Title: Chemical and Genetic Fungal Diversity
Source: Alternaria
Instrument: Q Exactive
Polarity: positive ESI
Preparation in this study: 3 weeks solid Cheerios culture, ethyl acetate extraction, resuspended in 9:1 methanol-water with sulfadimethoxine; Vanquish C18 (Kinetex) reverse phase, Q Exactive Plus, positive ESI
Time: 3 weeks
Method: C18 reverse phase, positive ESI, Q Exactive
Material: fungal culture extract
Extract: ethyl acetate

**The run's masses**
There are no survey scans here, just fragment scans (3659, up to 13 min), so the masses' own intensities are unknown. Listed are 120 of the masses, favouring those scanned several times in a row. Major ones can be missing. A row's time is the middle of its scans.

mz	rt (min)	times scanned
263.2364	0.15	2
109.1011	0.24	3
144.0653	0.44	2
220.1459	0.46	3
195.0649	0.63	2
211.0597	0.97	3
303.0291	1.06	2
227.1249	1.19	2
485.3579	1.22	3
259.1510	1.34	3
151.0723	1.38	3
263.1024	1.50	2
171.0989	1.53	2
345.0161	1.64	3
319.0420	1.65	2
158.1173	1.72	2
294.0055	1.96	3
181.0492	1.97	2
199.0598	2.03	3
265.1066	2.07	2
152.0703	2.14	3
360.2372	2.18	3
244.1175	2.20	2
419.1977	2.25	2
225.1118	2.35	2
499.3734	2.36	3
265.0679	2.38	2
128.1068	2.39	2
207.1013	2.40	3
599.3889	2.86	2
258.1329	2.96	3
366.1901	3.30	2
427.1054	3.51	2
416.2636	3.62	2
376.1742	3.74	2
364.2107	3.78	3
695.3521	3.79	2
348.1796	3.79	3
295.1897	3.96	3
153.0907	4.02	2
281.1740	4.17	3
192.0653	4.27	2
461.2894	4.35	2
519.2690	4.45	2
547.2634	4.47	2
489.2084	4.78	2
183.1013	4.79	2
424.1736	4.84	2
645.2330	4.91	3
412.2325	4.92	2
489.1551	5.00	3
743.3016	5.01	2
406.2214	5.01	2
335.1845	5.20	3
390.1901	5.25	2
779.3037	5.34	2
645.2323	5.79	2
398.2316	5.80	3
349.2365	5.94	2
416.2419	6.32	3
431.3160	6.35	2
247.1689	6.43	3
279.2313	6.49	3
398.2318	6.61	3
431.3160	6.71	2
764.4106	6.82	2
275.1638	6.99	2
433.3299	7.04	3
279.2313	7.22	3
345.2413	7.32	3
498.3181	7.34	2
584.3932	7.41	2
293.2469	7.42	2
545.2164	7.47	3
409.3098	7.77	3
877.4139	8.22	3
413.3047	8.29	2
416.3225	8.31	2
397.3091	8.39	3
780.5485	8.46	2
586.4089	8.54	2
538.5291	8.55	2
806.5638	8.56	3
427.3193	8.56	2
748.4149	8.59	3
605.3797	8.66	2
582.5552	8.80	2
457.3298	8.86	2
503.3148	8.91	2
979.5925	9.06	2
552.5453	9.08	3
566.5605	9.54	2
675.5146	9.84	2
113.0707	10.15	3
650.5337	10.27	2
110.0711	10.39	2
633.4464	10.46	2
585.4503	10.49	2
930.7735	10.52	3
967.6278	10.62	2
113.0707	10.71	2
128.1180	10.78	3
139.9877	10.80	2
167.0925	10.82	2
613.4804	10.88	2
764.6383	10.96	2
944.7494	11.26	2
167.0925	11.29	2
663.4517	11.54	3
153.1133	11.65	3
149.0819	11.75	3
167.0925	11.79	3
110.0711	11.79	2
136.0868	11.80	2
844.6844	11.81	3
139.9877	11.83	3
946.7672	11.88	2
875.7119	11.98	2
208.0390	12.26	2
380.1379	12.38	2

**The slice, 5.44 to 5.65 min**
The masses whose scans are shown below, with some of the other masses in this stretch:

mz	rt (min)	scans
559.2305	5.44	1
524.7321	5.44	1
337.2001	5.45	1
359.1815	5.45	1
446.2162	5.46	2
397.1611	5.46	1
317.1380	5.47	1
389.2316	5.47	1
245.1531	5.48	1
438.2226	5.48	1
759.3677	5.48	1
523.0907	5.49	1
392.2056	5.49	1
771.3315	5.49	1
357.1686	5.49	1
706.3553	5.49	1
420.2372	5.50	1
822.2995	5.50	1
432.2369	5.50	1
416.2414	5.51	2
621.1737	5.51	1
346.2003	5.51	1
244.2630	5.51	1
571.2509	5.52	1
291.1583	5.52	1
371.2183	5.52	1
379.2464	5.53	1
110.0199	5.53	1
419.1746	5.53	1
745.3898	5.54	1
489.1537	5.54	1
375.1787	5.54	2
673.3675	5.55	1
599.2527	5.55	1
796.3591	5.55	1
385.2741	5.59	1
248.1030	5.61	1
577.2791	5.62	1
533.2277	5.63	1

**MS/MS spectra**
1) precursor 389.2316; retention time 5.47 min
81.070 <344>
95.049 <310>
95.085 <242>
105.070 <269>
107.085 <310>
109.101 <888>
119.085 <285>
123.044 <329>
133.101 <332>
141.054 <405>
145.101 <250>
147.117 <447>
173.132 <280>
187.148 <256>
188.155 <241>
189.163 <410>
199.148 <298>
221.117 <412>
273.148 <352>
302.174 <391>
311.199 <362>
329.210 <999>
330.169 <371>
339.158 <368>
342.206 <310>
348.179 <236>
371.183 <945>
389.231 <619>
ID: Ion C23H33O5+, likely [M+H]+ of C23H32O5; structure open. Confidence 0.78. Class: Prenol lipids.
Peaks: 81.070: C6H9+; 95.049: C6H7O+; 95.085: C7H11+; 105.070: C8H9+; 107.085: C8H11+; 109.101: C8H13+; 119.085: C9H11+; 123.044: C7H7O2+; 141.054: C7H9O3+; 145.101: C11H13+; 147.117: C11H15+; 173.132: C13H17+; 187.148: C14H19+; 188.155: C14H20+•; 189.163: C14H21+; 199.148: C15H19+; 221.117: C13H17O3+; 273.148: C17H21O3+; 311.199: C21H27O2+ (loss of C2H6O3); 329.210: C21H29O3+ (loss of C2H4O2); 389.231: C23H33O5+ (precursor)

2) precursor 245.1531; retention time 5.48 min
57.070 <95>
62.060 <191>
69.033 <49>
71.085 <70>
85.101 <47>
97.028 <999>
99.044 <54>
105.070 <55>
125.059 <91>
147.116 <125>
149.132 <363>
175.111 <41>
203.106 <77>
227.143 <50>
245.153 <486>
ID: Composition C16H21O2+; not identified further. Confidence 0.99.
Peaks: 57.070: C4H9+; 69.033: C4H5O+; 71.085: C5H11+; 85.101: C6H13+; 97.028: C5H5O2+; 99.044: C5H7O2+; 105.070: C8H9+; 125.059: C7H9O2+; 147.116: C11H15+ (loss of C5H6O2); 149.132: C11H17+ (loss of C5H4O2); 175.111: C12H15O+ (loss of C4H6O); 203.106: C13H15O2+ (loss of C3H6); 227.143: C16H19O+ (loss of H2O); 245.153: C16H21O2+ (precursor)

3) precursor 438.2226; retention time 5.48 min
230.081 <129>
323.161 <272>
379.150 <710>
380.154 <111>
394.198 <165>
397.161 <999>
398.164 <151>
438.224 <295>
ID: Tentative composition C24H33NNaO5+. This scan alone may not settle the call. Confidence 0.74.
Peaks: 230.081: C13H12NO3+; 323.161: C19H24NaO3+; 379.150: C21H24NaO5+ (loss of C3H9N); 394.198: C22H29NNaO4+ (loss of C2H4O); 438.224: C24H33NNaO5+ (precursor)

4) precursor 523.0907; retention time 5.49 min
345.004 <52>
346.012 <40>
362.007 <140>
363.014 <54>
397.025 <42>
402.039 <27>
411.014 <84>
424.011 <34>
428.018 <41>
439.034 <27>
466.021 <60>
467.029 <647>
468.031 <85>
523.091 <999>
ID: Neutral losses: C4H8 to 467.029. Formula candidates: C24H19N4O8S+, score 0.09. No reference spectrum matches.

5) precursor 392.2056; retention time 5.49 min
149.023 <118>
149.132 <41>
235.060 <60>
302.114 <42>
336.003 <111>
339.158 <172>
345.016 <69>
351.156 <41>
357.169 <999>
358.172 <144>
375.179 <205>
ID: Ion C21H30NO6+, likely [M+NH4]+ of C21H26O6; structure open. Confidence 0.94.
Peaks: 149.023: C8H5O3+; 149.132: C11H17+; 235.060: C12H11O5+; 339.158: C21H23O4+ (loss of 2 H2O + NH3); 357.169: C21H25O5+ (loss of H2O + NH3); 375.179: C21H27O6+ (loss of NH3)

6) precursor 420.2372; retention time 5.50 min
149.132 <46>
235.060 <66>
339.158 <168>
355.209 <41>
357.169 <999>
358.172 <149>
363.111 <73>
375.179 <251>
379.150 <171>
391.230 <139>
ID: Ion C23H34NO6+, likely [M+NH4]+ of C23H30O6; structure open. Confidence 0.87.
Peaks: 149.132: C11H17+; 235.060: C12H11O5+; 339.158: C21H23O4+; 357.169: C21H25O5+; 375.179: C21H27O6+ (loss of C2H7N)

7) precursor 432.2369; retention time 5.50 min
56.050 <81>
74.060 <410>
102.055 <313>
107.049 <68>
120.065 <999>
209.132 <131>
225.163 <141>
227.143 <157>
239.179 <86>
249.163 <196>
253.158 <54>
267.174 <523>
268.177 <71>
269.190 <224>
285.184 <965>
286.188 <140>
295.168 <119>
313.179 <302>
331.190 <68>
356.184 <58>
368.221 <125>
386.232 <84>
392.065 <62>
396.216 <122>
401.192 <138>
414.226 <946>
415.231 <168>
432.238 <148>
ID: Ion C24H34NO6+, likely [M+H]+ of C24H33NO6; structure open. Confidence 0.70.
Peaks: 56.050: C3H6N+; 74.060: C3H8NO+; 102.055: C4H8NO2+; 107.049: C7H7O+; 120.065: C4H10NO3+; 209.132: C16H17+; 225.163: C17H21+; 227.143: C16H19O+; 239.179: C18H23+; 249.163: C19H21+; 253.158: C18H21O+; 267.174: C19H23O+; 269.190: C19H25O+; 285.184: C19H25O2+; 295.168: C20H23O2+; 313.179: C20H25O3+; 331.190: C20H27O4+; 356.184: C21H26NO4+ (loss of C3H8O2); 368.221: C23H30NO3+ (loss of CH2O2 + H2O); 386.232: C23H32NO4+ (loss of CH2O2); 396.216: C24H30NO4+ (loss of 2 H2O); 414.226: C24H32NO5+ (loss of H2O); 432.238: C24H34NO6+ (precursor)

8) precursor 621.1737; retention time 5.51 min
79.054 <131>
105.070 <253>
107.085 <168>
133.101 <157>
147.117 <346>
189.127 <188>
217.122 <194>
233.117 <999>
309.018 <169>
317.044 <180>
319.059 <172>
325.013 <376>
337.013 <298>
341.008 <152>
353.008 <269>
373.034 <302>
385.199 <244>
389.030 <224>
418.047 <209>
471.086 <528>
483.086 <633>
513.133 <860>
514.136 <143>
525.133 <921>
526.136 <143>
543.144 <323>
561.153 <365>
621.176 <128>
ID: Neutral losses: C2H4O2 to 561.153. Small ions: 147.117 C11H15+, 107.085 C8H11+, 105.070 C8H9+, 79.054 C6H7+. Formula candidates: C22H34N2NaO17+, score 0.12. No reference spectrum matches.

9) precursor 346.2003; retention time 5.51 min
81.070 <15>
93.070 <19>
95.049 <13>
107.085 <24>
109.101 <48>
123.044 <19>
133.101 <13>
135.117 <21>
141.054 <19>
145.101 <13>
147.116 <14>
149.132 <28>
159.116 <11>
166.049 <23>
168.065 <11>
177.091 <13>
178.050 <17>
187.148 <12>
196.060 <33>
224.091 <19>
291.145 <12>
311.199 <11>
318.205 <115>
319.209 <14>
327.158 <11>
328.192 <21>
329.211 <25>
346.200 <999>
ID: Composition C20H28NO4+; not identified further. Confidence 1.00.
Peaks: 81.070: C6H9+; 93.070: C7H9+; 95.049: C6H7O+; 107.085: C8H11+; 109.101: C8H13+; 123.044: C7H7O2+; 135.117: C10H15+; 141.054: C7H9O3+; 145.101: C11H13+; 147.116: C11H15+; 149.132: C11H17+; 159.116: C12H15+; 166.049: C8H8NO3+; 168.065: C8H10NO3+; 177.091: C11H13O2+; 178.050: C9H8NO3+; 187.148: C14H19+; 196.060: C9H10NO4+; 224.091: C11H14NO4+; 318.205: C19H28NO3+ (loss of CO); 346.200: C20H28NO4+ (precursor)

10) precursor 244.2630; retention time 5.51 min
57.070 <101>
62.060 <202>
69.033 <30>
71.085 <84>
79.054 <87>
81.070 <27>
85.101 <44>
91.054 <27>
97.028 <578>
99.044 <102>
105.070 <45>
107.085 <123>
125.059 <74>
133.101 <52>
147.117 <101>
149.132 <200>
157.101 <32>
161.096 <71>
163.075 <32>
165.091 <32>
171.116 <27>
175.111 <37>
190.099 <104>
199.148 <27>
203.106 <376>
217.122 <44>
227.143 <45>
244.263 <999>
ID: Composition C15H34NO+; not identified further. Much of the strong signal is not assigned to this ion.

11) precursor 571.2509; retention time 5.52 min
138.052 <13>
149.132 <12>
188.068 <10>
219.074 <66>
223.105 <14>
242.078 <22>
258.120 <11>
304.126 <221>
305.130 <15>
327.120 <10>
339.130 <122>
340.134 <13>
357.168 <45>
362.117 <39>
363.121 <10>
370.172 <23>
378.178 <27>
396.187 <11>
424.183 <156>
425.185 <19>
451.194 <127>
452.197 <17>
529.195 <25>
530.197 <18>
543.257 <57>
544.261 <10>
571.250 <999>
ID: Neutral losses: CO to 543.257. Small ions: 149.132 C11H17+. No confident formula. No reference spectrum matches.

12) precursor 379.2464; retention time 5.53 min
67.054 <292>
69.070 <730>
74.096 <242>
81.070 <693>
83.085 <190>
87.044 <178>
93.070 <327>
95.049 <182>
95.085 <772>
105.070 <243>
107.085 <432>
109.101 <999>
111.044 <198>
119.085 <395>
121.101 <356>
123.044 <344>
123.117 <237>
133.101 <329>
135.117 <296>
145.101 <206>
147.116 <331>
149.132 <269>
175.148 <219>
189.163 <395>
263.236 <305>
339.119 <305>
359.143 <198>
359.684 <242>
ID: Ion C22H35O5+, likely [M+H]+ of C22H34O5; structure open. Confidence 0.85. Class: Prenol lipids.
Peaks: 67.054: C5H7+; 69.070: C5H9+; 81.070: C6H9+; 83.085: C6H11+; 87.044: C4H7O2+; 93.070: C7H9+; 95.049: C6H7O+; 95.085: C7H11+; 105.070: C8H9+; 107.085: C8H11+; 109.101: C8H13+; 111.044: C6H7O2+; 119.085: C9H11+; 121.101: C9H13+; 123.044: C7H7O2+; 123.117: C9H15+; 135.117: C10H15+; 145.101: C11H13+; 147.116: C11H15+; 149.132: C11H17+; 175.148: C13H19+; 189.163: C14H21+; 263.236: C18H31O+

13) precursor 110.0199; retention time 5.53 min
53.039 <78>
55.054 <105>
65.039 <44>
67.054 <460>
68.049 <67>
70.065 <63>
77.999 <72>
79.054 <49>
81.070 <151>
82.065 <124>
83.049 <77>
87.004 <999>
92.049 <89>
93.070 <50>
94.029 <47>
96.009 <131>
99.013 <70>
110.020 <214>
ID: No confident formula. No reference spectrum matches.

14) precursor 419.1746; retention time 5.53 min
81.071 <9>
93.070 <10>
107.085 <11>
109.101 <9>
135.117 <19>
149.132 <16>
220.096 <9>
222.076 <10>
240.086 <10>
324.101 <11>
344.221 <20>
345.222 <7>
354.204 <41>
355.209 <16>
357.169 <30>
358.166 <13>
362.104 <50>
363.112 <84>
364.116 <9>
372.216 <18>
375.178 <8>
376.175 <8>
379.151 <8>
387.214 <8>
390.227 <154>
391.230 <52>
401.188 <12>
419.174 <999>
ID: Neutral losses: C4H8 to 363.112. Small ions: 149.132 C11H17+, 135.117 C10H15+, 109.101 C8H13+, 107.085 C8H11+, 93.070 C7H9+. No confident formula. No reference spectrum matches.

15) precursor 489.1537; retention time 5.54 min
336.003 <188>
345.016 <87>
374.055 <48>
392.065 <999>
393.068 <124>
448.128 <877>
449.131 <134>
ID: No confident formula. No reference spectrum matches.

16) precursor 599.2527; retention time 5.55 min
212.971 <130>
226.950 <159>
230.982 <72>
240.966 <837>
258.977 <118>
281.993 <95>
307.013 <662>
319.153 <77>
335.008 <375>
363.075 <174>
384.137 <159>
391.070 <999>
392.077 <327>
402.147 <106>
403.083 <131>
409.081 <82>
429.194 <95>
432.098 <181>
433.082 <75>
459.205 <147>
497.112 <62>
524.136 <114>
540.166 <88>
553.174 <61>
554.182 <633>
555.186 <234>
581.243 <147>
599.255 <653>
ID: Neutral losses: H2O to 581.243. Formula candidates: C30H39N4O7S+, score 0.08. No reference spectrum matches.

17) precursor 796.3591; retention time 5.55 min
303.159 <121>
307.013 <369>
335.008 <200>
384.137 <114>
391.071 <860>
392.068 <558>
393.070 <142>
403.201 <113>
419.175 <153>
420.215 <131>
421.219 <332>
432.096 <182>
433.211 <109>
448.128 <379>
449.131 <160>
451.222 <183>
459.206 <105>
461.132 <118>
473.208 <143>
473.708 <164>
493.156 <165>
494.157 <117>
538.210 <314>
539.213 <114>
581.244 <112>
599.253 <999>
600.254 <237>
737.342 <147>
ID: No confident formula. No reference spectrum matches.

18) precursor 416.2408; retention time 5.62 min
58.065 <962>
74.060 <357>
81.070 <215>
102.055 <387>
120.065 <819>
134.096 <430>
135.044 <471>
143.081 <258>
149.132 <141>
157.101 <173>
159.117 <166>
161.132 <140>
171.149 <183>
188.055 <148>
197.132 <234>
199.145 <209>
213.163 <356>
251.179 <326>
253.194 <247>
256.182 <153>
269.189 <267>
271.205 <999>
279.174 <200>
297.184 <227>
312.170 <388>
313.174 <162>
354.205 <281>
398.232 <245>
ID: Tentative composition C24H34NO5+. This scan alone may not settle the call. Confidence 0.88.
Peaks: 58.065: C3H8N+; 74.060: C3H8NO+; 81.070: C6H9+; 102.055: C4H8NO2+; 120.065: C4H10NO3+; 134.096: C9H12N+; 135.044: C8H7O2+; 149.132: C11H17+; 157.101: C12H13+; 159.117: C12H15+; 161.132: C12H17+; 188.055: C7H10NO5+; 197.132: C15H17+; 213.163: C16H21+; 251.179: C19H23+; 253.194: C19H25+; 256.182: C18H24O+•; 269.189: C19H25O+; 271.205: C19H27O+; 279.174: C20H23O+; 297.184: C20H25O2+; 354.205: C22H28NO3+ (loss of C2H6O2); 398.232: C24H32NO4+ (loss of H2O)

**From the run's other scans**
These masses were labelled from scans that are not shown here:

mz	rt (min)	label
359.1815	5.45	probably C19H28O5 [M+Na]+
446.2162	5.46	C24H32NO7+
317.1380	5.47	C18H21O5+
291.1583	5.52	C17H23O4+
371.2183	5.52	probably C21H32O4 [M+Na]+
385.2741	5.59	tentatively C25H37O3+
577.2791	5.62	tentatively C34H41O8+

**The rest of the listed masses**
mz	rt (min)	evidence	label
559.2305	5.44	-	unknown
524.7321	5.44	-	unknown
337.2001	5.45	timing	probably [M+H]+ of the molecule that gives 359.1815 (C19H28O5)
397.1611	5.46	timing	probably [M+Na]+ of the molecule that gives 392.2056 (C21H26O6)
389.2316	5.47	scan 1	probably C23H32O5 [M+H]+
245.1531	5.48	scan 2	C16H21O2+
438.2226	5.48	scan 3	tentatively C24H33NNaO5+
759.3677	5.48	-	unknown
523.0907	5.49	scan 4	unknown
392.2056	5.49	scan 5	probably C21H26O6 [M+NH4]+
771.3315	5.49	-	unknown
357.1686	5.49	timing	probably [M+H-H2O]+ of the molecule that gives 392.2056 (C21H26O6)
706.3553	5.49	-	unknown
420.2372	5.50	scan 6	probably C23H30O6 [M+NH4]+
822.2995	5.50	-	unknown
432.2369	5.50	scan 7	probably C24H33NO6 [M+H]+
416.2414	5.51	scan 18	tentatively C24H34NO5+
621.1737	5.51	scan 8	unknown
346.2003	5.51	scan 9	C20H28NO4+
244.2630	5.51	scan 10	probably C15H34NO+ (the spectrum may be mixed)
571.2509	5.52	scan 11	unknown
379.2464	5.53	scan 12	probably C22H34O5 [M+H]+
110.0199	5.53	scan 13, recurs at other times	unknown (perhaps background, or a peak's tail)
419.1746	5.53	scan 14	unknown
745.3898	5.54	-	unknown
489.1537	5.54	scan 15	unknown
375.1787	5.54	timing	probably [M+H]+ of the molecule that gives 392.2056 (C21H26O6)
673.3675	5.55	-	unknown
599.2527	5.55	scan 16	unknown
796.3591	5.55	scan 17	unknown
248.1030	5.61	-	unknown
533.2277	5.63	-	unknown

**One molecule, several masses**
- At 5.45 min, 2 masses probably come from one molecule, C19H28O5: 359.1815 [M+Na]+ and 337.2001 [M+H]+.
- At 5.49 min, 4 masses probably come from one molecule, C21H26O6: 392.2056 [M+NH4]+, 375.1787 [M+H]+, 397.1611 [M+Na]+ and 357.1686 [M+H-H2O]+.